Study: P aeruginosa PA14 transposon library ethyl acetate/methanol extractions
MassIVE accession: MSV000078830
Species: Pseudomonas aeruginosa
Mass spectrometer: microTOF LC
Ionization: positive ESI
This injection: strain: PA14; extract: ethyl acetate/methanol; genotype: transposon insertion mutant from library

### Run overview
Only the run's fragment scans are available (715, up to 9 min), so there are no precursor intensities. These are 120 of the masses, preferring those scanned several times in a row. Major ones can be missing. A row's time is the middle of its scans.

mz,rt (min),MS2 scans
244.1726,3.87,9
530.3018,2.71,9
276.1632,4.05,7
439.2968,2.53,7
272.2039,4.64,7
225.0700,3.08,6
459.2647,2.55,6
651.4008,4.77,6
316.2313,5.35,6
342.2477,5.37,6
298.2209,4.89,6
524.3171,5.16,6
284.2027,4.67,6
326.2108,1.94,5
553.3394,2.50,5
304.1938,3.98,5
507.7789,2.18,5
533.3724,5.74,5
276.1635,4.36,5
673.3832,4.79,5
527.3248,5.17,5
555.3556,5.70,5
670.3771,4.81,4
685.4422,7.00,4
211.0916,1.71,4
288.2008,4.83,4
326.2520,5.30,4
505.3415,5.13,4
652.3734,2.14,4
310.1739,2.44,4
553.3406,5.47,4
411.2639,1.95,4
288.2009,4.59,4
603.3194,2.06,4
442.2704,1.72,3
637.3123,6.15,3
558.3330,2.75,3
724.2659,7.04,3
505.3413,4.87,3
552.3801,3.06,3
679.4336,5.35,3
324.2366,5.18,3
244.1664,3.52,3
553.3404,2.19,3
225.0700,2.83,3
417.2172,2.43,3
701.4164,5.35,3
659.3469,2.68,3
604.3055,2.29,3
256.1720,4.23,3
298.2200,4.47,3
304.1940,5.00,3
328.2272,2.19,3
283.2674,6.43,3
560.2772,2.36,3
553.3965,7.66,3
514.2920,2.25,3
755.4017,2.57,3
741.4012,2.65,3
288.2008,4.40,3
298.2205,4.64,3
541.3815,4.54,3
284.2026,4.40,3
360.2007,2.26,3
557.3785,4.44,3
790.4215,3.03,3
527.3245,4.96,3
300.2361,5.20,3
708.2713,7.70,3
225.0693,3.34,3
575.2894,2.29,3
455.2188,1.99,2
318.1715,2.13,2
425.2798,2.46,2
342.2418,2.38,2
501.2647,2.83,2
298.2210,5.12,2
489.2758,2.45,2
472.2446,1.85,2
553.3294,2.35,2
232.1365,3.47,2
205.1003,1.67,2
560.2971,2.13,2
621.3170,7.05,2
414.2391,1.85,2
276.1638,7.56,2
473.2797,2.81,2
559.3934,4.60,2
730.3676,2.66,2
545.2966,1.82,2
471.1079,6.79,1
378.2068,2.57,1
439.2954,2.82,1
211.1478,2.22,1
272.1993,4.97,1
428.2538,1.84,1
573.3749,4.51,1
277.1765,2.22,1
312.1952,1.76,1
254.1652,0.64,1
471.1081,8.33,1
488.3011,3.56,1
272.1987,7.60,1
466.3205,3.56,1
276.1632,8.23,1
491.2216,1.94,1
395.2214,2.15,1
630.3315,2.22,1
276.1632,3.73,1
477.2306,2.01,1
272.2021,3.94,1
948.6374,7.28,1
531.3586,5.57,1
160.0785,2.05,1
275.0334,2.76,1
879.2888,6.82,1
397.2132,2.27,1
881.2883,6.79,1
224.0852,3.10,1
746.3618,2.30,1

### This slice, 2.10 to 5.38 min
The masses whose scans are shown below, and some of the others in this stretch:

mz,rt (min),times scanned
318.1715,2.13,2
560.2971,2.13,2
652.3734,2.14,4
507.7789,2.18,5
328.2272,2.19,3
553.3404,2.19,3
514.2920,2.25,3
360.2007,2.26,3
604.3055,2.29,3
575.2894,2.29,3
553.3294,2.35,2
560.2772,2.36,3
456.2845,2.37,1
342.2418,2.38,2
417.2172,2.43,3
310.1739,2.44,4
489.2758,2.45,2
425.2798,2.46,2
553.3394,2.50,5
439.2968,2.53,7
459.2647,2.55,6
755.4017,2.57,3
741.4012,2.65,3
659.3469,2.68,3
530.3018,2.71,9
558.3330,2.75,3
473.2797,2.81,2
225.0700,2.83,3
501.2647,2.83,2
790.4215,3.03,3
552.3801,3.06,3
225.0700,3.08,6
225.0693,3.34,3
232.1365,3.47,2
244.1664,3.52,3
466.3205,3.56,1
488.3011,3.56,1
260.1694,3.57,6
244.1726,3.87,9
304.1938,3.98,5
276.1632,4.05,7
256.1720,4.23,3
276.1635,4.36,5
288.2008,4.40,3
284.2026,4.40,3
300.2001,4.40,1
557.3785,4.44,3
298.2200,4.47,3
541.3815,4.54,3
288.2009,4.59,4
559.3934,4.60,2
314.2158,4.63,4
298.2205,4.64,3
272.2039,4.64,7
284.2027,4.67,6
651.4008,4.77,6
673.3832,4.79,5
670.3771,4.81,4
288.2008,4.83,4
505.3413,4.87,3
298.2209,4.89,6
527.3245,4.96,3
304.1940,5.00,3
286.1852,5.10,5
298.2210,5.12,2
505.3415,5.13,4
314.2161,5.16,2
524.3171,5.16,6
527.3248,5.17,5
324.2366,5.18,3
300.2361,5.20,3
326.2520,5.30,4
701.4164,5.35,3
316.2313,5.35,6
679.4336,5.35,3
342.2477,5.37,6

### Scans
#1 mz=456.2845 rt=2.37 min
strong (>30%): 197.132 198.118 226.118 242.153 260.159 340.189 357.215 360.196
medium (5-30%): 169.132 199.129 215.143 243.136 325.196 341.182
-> Likely formula C21H37N5O6 ([M+H]+, ion C21H38N5O6+). A better scan would help confirm this.
Peaks:
360.196 = C19H26N3O4+
357.215 = C16H29N4O5+
340.189 = C16H26N3O5+
260.159 = C11H22N3O4+
226.118 = C10H16N3O3+
215.143 = C15H19O+
197.132 = C15H17+
Structure candidates for C21H37N5O6 [M+H]+, most likely first:
0.11 CC(C)CC(NC(=O)C(CCC(N)=O)NC(=O)C1CCCN1C(=O)C(N)C(C)C)C(=O)O (in silico)
0.04 CCC(C)C(NC(=O)C(CCC(N)=O)NC(=O)C1CCCN1C(=O)C(N)C(C)C)C(=O)O (in silico)
0.85 other

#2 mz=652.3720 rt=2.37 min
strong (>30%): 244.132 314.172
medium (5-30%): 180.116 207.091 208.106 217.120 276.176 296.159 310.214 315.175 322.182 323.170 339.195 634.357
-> Ion formula probably C30H50N7O9+. A better scan would help confirm this.
Peaks:
634.357 = C30H48N7O8+
207.091 = C14H11N2+

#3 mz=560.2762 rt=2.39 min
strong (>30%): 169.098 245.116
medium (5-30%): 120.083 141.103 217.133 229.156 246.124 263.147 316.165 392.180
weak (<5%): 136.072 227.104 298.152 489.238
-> Likely CC(N)C(=O)N1CCCC1C(=O)NC(Cc1ccccc1)C(=O)N1CCCC1C(=O)NC(CCC(=O)O)C(=O)O or a close isomer (C27H37N5O8, [M+H]+).
Peaks:
489.238 = C24H33N4O7+
246.124 = C13H16N3O2+
245.116 = C15H17O3+
229.156 = C11H21N2O3+
227.104 = C10H15N2O4+
217.133 = C13H17N2O+
169.098 = C8H13N2O2+
141.103 = C7H13N2O+
120.083 = C8H10N+

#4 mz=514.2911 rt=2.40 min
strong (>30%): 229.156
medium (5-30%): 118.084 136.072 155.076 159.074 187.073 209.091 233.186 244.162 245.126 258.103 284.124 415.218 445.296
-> Likely formula C23H39N5O8 ([M+H]+, ion C23H40N5O8+). A better scan would help confirm this.
Peaks:
415.218 = C18H31N4O7+
284.124 = C12H18N3O5+
233.186 = C11H25N2O3+
209.091 = C10H13N2O3+
187.073 = C7H11N2O4+
136.072 = C3H10N3O3+

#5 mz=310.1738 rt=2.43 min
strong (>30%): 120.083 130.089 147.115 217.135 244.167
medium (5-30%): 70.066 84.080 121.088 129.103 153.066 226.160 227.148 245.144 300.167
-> Ion formula probably C15H24N3O4+. This spectrum alone may not be enough to confirm it.
Peaks:
244.167 = C11H22N3O3+
217.135 = C13H17N2O+
153.066 = C7H9N2O2+
147.115 = C6H15N2O2+
129.103 = C6H13N2O+
120.083 = C8H10N+
84.080 = C5H10N+
70.066 = C4H8N+
Structure candidates for C15H23N3O4 [M+H]+, most likely first:
0.35 Pro-Pro-Pro, O=C(O)C1CCCN1C(=O)C1CCCN1C(=O)C1CCCN1
0.65 other

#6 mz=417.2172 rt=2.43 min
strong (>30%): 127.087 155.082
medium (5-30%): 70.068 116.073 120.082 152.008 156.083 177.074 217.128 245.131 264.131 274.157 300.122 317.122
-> Likely formula C21H28N4O5 ([M+H]+, ion C21H29N4O5+). Likely class: Polypeptides. A better scan would help confirm this.
Peaks:
317.122 = C15H17N4O4+
300.122 = C17H18NO4+
217.128 = C8H17N4O3+
155.082 = C7H11N2O2+
127.087 = C6H11N2O+
120.082 = C8H10N+
Structure candidates for C21H28N4O5 [M+H]+, most likely first:
0.12 NCC(=O)N1CCCC1C(=O)NC(Cc1ccccc1)C(=O)N1CCCC1C(=O)O (in silico)
0.88 other

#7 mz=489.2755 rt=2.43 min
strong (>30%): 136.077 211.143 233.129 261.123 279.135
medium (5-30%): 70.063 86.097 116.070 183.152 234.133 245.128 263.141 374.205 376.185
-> [M+H]+ of C25H36N4O6; a weak lead is CC(C)CC(N)C(=O)N1CCCC1C(=O)NC(Cc1ccc(O)cc1)C(=O)N1CCCC1C(=O)O or something close to it. Likely class: Polypeptides. A better scan would help confirm this.
Peaks:
376.185 = C19H26N3O5+
374.205 = C20H28N3O4+
261.123 = C14H17N2O3+
245.128 = C14H17N2O2+
233.129 = C13H17N2O2+
211.143 = C11H19N2O2+
136.077 = C8H10NO+
116.070 = C5H10NO2+
86.097 = C5H12N+
Structure candidates for C25H36N4O6 [M+H]+, most likely first:
0.30 CC(C)CC(N)C(=O)N1CCCC1C(=O)NC(Cc1ccc(O)cc1)C(=O)N1CCCC1C(=O)O
0.05 CCC(C)C(N)C(=O)N1CCCC1C(=O)NC(Cc1ccc(O)cc1)C(=O)N1CCCC1C(=O)O (in silico)
0.65 other

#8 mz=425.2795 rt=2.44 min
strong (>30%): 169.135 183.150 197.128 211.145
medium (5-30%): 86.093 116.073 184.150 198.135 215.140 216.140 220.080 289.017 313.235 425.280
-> Likely formula C21H36N4O5 ([M+H]+, ion C21H37N4O5+). A better scan would help confirm this.
Peaks:
425.280 = C21H37N4O5+ precursor
215.140 = C10H19N2O3+
211.145 = C11H19N2O2+
197.128 = C10H17N2O2+
183.150 = C10H19N2O+
169.135 = C9H17N2O+
Structure candidates for C21H36N4O5 [M+H]+, most likely first:
0.13 CC(C)CC(N)C(=O)N1CCCC1C(=O)NC(C(=O)N1CCCC1C(=O)O)C(C)C (in silico)
0.04 CCC(C)C(N)C(=O)N1CCCC1C(=O)NC(C(=O)N1CCCC1C(=O)O)C(C)C (in silico)
0.83 other

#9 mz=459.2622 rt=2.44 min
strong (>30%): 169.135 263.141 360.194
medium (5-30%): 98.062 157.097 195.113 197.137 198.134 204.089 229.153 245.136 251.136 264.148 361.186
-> Ion formula probably C24H35N4O5+. A better scan would help confirm this.
Peaks:
361.186 = C18H25N4O4+
264.148 = C17H18N3+
245.136 = C12H21O5+
229.153 = C11H21N2O3+
195.113 = C10H15N2O2+
169.135 = C9H17N2O+
157.097 = C7H13N2O2+
98.062 = C5H8NO+

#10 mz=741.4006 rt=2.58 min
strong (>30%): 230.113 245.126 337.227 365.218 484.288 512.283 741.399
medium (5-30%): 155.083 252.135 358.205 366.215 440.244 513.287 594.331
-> [M+H]+ of C36H52N8O9; a weak lead is CCC(C)C(NC(=O)C1CCCN1C(=O)CNC(=O)C1CCCN1C(=O)C(N)Cc1ccccc1)C(=O)N1CCCC1C(=O)NC(CC(N)=O)C(=O)O or something close to it.
Peaks:
741.399 = C36H53N8O9+ precursor
252.135 = C12H18N3O3+
155.083 = C7H11N2O2+

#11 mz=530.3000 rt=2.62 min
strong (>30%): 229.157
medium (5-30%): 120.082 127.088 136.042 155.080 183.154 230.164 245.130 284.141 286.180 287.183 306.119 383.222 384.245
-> [M+H]+ of C27H39N5O6; a weak lead is CCC(C)C(NC(=O)C1CCCN1C(=O)CNC(=O)C1CCCN1C(=O)C(N)Cc1ccccc1)C(=O)O or something close to it. Likely class: Polypeptides.
Peaks:
306.119 = C13H16N5O4+
286.180 = C18H24NO2+
155.080 = C7H11N2O2+
127.088 = C6H11N2O+
120.082 = C8H10N+
Structure candidates for C27H39N5O6 [M+H]+, most likely first:
0.36 CCC(C)C(NC(=O)C1CCCN1C(=O)CNC(=O)C1CCCN1C(=O)C(N)Cc1ccccc1)C(=O)O
0.08 CC(C)CC(NC(=O)C1CCCN1C(=O)CNC(=O)C1CCCN1C(=O)C(N)Cc1ccccc1)C(=O)O (in silico)
0.04 CCC(C)C(NC(=O)C1CCCN1C(=O)C(Cc1ccccc1)NC(=O)C1CCCN1C(=O)CN)C(=O)O
0.52 other

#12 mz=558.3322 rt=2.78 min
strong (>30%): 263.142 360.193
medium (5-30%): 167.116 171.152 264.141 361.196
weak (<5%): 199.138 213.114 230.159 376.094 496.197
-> Likely formula C29H43N5O6 ([M+H]+, ion C29H44N5O6+). A better scan would help confirm this.
Peaks:
360.193 = C19H26N3O4+

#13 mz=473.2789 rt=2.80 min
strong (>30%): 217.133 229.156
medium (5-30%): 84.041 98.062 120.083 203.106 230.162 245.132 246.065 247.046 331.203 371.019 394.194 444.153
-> Likely formula C25H36N4O5 ([M+H]+, ion C25H37N4O5+). Likely class: Polypeptides. A better scan would help confirm this.
Peaks:
247.046 = C10H7N4O4+
246.065 = C15H8N3O+
245.132 = C19H17+
229.156 = C11H21N2O3+
217.133 = C13H17N2O+
203.106 = C13H15O2+
98.062 = C5H8NO+
Structure candidates for C25H36N4O5 [M+H]+, most likely first:
0.15 CCC(C)C(NC(=O)C1CCCN1C(=O)C(Cc1ccccc1)NC(=O)C1CCCN1)C(=O)O (in silico)
0.03 CC(C)CC(NC(=O)C1CCCN1C(=O)C(Cc1ccccc1)NC(=O)C1CCCN1)C(=O)O (in silico)
0.82 other

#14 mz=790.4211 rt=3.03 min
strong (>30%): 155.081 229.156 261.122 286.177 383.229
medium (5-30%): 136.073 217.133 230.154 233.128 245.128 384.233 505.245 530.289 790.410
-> Likely CCC(C)C(NC(=O)C1CCCN1C(=O)CNC(=O)C1CCCN1C(=O)C(Cc1ccccc1)NC(=O)C1CCCN1C(=O)C(N)Cc1ccc(O)cc1)C(=O)O or a close isomer (C41H55N7O9, [M+H]+).
Peaks:
790.410 = C41H56N7O9+ precursor
245.128 = C14H17N2O2+
233.128 = C13H17N2O2+
230.154 = C15H20NO+
217.133 = C13H17N2O+
155.081 = C7H11N2O2+
136.073 = C3H10N3O3+

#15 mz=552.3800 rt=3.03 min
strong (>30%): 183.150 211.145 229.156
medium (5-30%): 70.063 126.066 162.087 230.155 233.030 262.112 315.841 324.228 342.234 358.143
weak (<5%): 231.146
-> Likely formula C28H49N5O6 ([M+H]+, ion C28H50N5O6+).
Peaks:
342.234 = C12H32N5O6+
324.228 = C17H30N3O3+
262.112 = C8H16N5O5+
233.030 = C9H5N4O4+
230.155 = C15H20NO+
229.156 = C11H21N2O3+
211.145 = C11H19N2O2+
183.150 = C10H19N2O+
162.087 = C5H12N3O3+
126.066 = C5H8N3O+
Structure candidates for C28H49N5O6 [M+H]+, most likely first:
0.15 CC(C)CC(N)C(=O)N1CCCC1C(=O)NC(CC(C)C)C(=O)N1CCCC1C(=O)NC(CC(C)C)C(=O)O
0.03 CCC(C)C(N)C(=O)N1CCCC1C(=O)NC(C(=O)N1CCCC1C(=O)NC(C(=O)O)C(C)CC)C(C)CC (in silico)
0.82 other

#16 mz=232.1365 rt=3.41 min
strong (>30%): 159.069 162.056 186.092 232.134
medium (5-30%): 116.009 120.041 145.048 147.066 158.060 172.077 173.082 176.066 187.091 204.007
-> Likely formula C14H17NO2 ([M+H]+, ion C14H18NO2+).
Peaks:
232.134 = C14H18NO2+ precursor
186.092 = C12H12NO+
172.077 = C11H10NO+
162.056 = C9H8NO2+
158.060 = C10H8NO+

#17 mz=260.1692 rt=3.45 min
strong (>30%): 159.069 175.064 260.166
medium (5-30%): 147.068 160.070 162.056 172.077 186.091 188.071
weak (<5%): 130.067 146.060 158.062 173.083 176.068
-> Reads as calcium adduct ion (CaC15H26N+).

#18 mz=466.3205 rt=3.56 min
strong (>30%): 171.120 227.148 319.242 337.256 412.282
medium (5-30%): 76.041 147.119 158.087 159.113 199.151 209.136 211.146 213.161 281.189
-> Likely formula C26H40O6 ([M+NH4]+, ion C26H44NO6+). Likely class: Steroids and steroid derivatives.
Peaks:
319.242 = C24H31+
213.161 = C16H21+
211.146 = C16H19+
209.136 = C9H21O5+

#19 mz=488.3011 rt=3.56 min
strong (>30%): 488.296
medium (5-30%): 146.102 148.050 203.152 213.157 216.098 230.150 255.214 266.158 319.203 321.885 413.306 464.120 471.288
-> Ion formula probably C26H43NNaO6+. A better scan would help confirm this.
Peaks:
488.296 = C26H43NNaO6+ precursor
413.306 = C25H42NaO3+
319.203 = C23H27O+
266.158 = C11H24NO6+
255.214 = C19H27+
230.150 = C13H21NNaO+
216.098 = C11H15NNaO2+
Structure candidates for C26H43NO6 [M+Na]+, most likely first:
0.14 glycocholic acid, CC(CCC(=O)NCC(=O)O)C1CCC2C3C(O)CC4CC(O)CCC4(C)C3CC(O)C12C
0.86 other

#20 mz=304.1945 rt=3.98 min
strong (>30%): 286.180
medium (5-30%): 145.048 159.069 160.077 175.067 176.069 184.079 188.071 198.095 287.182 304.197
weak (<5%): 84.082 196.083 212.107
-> Ion formula probably C18H26NO3+. A better scan would help confirm this.
Peaks:
286.180 = C18H24NO2+
188.071 = C11H10NO2+
176.069 = C10H10NO2+
160.077 = C10H10NO+
84.082 = C5H10N+

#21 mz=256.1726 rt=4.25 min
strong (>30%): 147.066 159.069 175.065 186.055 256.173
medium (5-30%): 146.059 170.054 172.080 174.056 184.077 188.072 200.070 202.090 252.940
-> Ion formula probably C17H22NO+. Some main peaks are unassigned, so the spectrum may be mixed.

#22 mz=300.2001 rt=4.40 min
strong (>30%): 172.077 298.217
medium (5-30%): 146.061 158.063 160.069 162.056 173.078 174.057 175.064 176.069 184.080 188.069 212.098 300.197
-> Reads as calcium adduct ion (CaC18H30N+).

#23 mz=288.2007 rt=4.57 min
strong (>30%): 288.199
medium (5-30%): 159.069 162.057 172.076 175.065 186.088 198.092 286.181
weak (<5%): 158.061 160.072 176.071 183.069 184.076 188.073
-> Ion formula C18H26NO2+; adduct and structure open.

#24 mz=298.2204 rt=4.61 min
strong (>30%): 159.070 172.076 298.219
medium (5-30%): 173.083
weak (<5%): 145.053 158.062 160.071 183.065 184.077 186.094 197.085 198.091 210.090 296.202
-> [M+H]+ of C20H27NO; a weak lead is CCCCCCCCC=CCc1cc(=O)c2ccccc2[nH]1 or something close to it. Likely class: Quinolines and derivatives.
Peaks:
298.219 = C20H28NO+ precursor
198.091 = C13H12NO+
184.077 = C12H10NO+
172.076 = C11H10NO+

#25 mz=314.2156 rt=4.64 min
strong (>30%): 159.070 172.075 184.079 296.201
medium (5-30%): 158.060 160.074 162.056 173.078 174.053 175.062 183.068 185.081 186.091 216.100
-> Likely formula C20H27NO2 ([M+H]+, ion C20H28NO2+).
Peaks:
296.201 = C20H26NO+
216.100 = C13H14NO2+
186.091 = C12H12NO+
174.053 = C10H8NO2+
172.075 = C11H10NO+
162.056 = C9H8NO2+
158.060 = C10H8NO+

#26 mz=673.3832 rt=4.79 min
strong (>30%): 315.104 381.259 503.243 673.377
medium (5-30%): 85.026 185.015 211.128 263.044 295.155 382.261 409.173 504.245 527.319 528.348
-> [M+Na]+ of C32H58O13; a weak lead is Rha-Rha-C10-C10, CCCCCCCC(CC(=O)O)OC(=O)CC(CCCCCCC)OC1OC(C)C(O)C(O)C1OC1OC(C)C(O)C(O)C1O or something close to it. Likely class: Fatty Acyls.
Peaks:
673.377 = C32H58NaO13+ precursor
527.319 = C26H48NaO9+
409.173 = C17H29O11+
295.155 = C16H23O5+
85.026 = C2H6NaO2+

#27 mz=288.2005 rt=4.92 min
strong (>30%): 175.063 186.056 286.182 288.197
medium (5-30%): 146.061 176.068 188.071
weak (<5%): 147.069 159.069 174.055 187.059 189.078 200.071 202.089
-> Reads as calcium adduct ion (CaC17H30N+).

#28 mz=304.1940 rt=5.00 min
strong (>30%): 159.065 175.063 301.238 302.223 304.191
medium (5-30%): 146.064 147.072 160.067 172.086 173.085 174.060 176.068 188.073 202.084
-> Ion formula C18H26NO3+; adduct and structure open. A better scan would help confirm this. Some main peaks are unassigned, so the spectrum may be mixed.

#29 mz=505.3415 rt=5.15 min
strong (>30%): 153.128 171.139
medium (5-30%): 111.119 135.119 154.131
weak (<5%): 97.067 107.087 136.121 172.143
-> Likely Rha-C10-C10, CCCCCCCC(CC(=O)O)OC(=O)CC(CCCCCCC)OC1OC(C)C(O)C(O)C1O or a close isomer (C26H48O9, [M+H]+). Likely class: Fatty Acyls.
Peaks:
171.139 = C10H19O2+
153.128 = C10H17O+
135.119 = C10H15+
111.119 = C8H15+

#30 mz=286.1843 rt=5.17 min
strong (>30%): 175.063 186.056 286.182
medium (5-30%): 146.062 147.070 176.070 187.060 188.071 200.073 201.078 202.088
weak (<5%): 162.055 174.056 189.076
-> Reads as calcium adduct ion (CaC15H29NNa+).

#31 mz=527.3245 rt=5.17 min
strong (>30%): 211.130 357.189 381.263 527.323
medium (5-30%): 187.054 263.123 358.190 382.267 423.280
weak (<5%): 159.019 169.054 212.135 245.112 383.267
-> Comes out with scan 29, and together they fit one molecule, C26H48O9, as [M+H]+ there and [M+Na]+ here. Likely Rha-C10-C10, CCCCCCCC(CC(=O)O)OC(=O)CC(CCCCCCC)OC1OC(C)C(O)C(O)C1O or a close isomer (C26H48O9, [M+Na]+). Likely class: Fatty Acyls.
Peaks:
527.323 = C26H48NaO9+ precursor
263.123 = C13H20NaO4+
211.130 = C10H20NaO3+

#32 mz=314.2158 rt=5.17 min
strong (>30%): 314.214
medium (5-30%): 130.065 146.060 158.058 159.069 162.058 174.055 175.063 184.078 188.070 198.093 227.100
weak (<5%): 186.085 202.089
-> Ion formula probably C20H28NO2+.
Peaks:
198.093 = C13H12NO+
188.070 = C11H10NO2+
174.055 = C10H8NO2+
158.058 = C10H8NO+
146.060 = C9H8NO+
130.065 = C9H8N+
Structure candidates for C20H27NO2 [M+H]+, most likely first:
0.07 1-hydroxy-2-[(Z)-undec-4-enyl]quinolin-4-one, CCCCCCC=CCCCc1cc(=O)c2ccccc2n1O
0.05 1-methoxy-3-methyl-2-[(E)-non-2-enyl]quinolin-4-one, CCCCCCC=CCc1c(C)c(=O)c2ccccc2n1OC
0.88 other

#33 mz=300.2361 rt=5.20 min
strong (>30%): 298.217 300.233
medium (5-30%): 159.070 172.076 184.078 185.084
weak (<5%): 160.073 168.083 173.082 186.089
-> Ion formula C20H30NO+; adduct and structure open.

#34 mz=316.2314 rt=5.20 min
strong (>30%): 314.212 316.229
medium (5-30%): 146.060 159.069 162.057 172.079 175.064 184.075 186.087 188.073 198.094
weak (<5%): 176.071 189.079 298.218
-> Likely formula C20H29NO2 ([M+H]+, ion C20H30NO2+).

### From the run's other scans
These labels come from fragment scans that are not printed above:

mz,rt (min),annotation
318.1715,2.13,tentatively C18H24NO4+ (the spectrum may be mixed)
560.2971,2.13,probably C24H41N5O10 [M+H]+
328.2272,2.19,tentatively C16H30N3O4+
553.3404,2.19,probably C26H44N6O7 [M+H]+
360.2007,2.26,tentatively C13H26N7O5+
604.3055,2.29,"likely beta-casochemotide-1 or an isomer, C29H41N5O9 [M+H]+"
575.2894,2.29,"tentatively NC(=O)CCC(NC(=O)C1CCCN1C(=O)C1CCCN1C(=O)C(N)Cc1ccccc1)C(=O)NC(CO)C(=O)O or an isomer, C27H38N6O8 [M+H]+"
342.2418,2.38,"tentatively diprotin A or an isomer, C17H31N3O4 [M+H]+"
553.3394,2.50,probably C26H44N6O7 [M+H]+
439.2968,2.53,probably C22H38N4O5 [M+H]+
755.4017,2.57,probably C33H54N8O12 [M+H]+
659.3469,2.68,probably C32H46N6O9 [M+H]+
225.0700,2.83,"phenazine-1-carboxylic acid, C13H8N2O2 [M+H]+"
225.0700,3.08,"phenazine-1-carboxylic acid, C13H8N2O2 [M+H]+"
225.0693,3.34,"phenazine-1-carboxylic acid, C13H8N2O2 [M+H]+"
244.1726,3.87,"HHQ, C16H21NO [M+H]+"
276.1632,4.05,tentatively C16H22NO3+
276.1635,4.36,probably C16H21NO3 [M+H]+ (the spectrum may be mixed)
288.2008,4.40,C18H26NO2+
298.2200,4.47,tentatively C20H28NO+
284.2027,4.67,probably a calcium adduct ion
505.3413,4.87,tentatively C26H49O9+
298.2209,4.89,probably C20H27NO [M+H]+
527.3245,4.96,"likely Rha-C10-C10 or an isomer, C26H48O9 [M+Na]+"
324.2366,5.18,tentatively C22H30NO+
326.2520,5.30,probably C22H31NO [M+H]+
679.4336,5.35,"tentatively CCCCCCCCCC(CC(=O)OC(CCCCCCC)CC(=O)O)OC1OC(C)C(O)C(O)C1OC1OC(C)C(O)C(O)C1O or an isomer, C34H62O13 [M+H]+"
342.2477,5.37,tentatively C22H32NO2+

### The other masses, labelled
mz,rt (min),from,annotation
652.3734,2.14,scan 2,tentatively C30H50N7O9+
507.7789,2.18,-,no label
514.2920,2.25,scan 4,probably C23H39N5O8 [M+H]+
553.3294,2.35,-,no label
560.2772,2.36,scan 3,"likely CC(N)C(=O)N1CCCC1C(=O)NC(Cc1ccccc1)C(=O)N1CCCC1C(=O)NC(CCC(=O)O)C(=O)O or an isomer, C27H37N5O8 [M+H]+"
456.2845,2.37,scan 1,probably C21H37N5O6 [M+H]+
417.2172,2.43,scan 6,probably C21H28N4O5 [M+H]+
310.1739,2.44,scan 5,tentatively C15H24N3O4+
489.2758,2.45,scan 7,"tentatively CC(C)CC(N)C(=O)N1CCCC1C(=O)NC(Cc1ccc(O)cc1)C(=O)N1CCCC1C(=O)O or an isomer, C25H36N4O6 [M+H]+"
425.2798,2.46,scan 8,probably C21H36N4O5 [M+H]+
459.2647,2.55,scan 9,tentatively C24H35N4O5+
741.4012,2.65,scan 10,"tentatively CCC(C)C(NC(=O)C1CCCN1C(=O)CNC(=O)C1CCCN1C(=O)C(N)Cc1ccccc1)C(=O)N1CCCC1C(=O)NC(CC(N)=O)C(=O)O or an isomer, C36H52N8O9 [M+H]+"
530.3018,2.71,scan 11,"tentatively CCC(C)C(NC(=O)C1CCCN1C(=O)CNC(=O)C1CCCN1C(=O)C(N)Cc1ccccc1)C(=O)O or an isomer, C27H39N5O6 [M+H]+"
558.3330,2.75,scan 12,probably C29H43N5O6 [M+H]+
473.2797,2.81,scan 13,probably C25H36N4O5 [M+H]+
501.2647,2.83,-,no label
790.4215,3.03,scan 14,"likely CCC(C)C(NC(=O)C1CCCN1C(=O)CNC(=O)C1CCCN1C(=O)C(Cc1ccccc1)NC(=O)C1CCCN1C(=O)C(N)Cc1ccc(O)cc1)C(=O)O or an isomer, C41H55N7O9 [M+H]+"
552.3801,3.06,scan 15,probably C28H49N5O6 [M+H]+
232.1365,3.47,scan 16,probably C14H17NO2 [M+H]+
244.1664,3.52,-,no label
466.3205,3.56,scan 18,probably C26H40O6 [M+NH4]+
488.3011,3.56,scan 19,tentatively C26H43NNaO6+
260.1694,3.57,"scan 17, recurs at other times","probably a calcium adduct ion (perhaps background, or a peak's tail)"
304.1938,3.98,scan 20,tentatively C18H26NO3+
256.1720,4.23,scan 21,tentatively C17H22NO+ (the spectrum may be mixed)
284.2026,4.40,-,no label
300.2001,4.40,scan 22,probably a calcium adduct ion
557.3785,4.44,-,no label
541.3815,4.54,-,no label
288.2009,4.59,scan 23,probably C18H26NO2+
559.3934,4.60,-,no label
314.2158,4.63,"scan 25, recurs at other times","probably C20H27NO2 [M+H]+ (perhaps background, or a peak's tail)"
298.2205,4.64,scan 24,"tentatively CCCCCCCCC=CCc1cc(=O)c2ccccc2[nH]1 or an isomer, C20H27NO [M+H]+"
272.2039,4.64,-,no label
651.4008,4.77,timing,probably [M+H]+ of the molecule that gives 673.3832 (tentatively Rha-Rha-C10-C10 or an isomer)
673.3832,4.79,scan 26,"tentatively Rha-Rha-C10-C10 or an isomer, C32H58O13 [M+Na]+"
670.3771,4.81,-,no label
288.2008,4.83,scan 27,probably a calcium adduct ion
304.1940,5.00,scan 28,probably C18H26NO3+ (the spectrum may be mixed)
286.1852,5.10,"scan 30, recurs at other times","probably a calcium adduct ion (perhaps background, or a peak's tail)"
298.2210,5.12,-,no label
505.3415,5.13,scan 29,"likely Rha-C10-C10 or an isomer, C26H48O9 [M+H]+"
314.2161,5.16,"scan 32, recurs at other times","tentatively C20H28NO2+ (perhaps background, or a peak's tail)"
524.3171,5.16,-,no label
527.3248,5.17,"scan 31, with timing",probably [M+Na]+ of the molecule that gives 505.3415 (likely Rha-C10-C10 or an isomer)
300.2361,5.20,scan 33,probably C20H30NO+
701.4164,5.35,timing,probably [M+Na]+ of the molecule that gives 679.4336 (C34H62O13)
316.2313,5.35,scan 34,probably C20H29NO2 [M+H]+

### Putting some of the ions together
- At 4.79 min, 2 masses probably come from one molecule, tentatively Rha-Rha-C10-C10 or an isomer (C32H58O13): 673.3832 [M+Na]+ and 651.4008 [M+H]+.
- At 5.13 min, 2 masses probably come from one molecule, likely Rha-C10-C10 or an isomer (C26H48O9): 505.3415 [M+H]+ and 527.3248 [M+Na]+.
- At 5.35 min, 2 masses probably come from one molecule, tentatively CCCCCCCCCC(CC(=O)OC(CCCCCCC)CC(=O)O)OC1OC(C)C(O)C(O)C1OC1OC(C)C(O)C(O)C1O or an isomer (C34H62O13): 679.4336 [M+H]+ and 701.4164 [M+Na]+.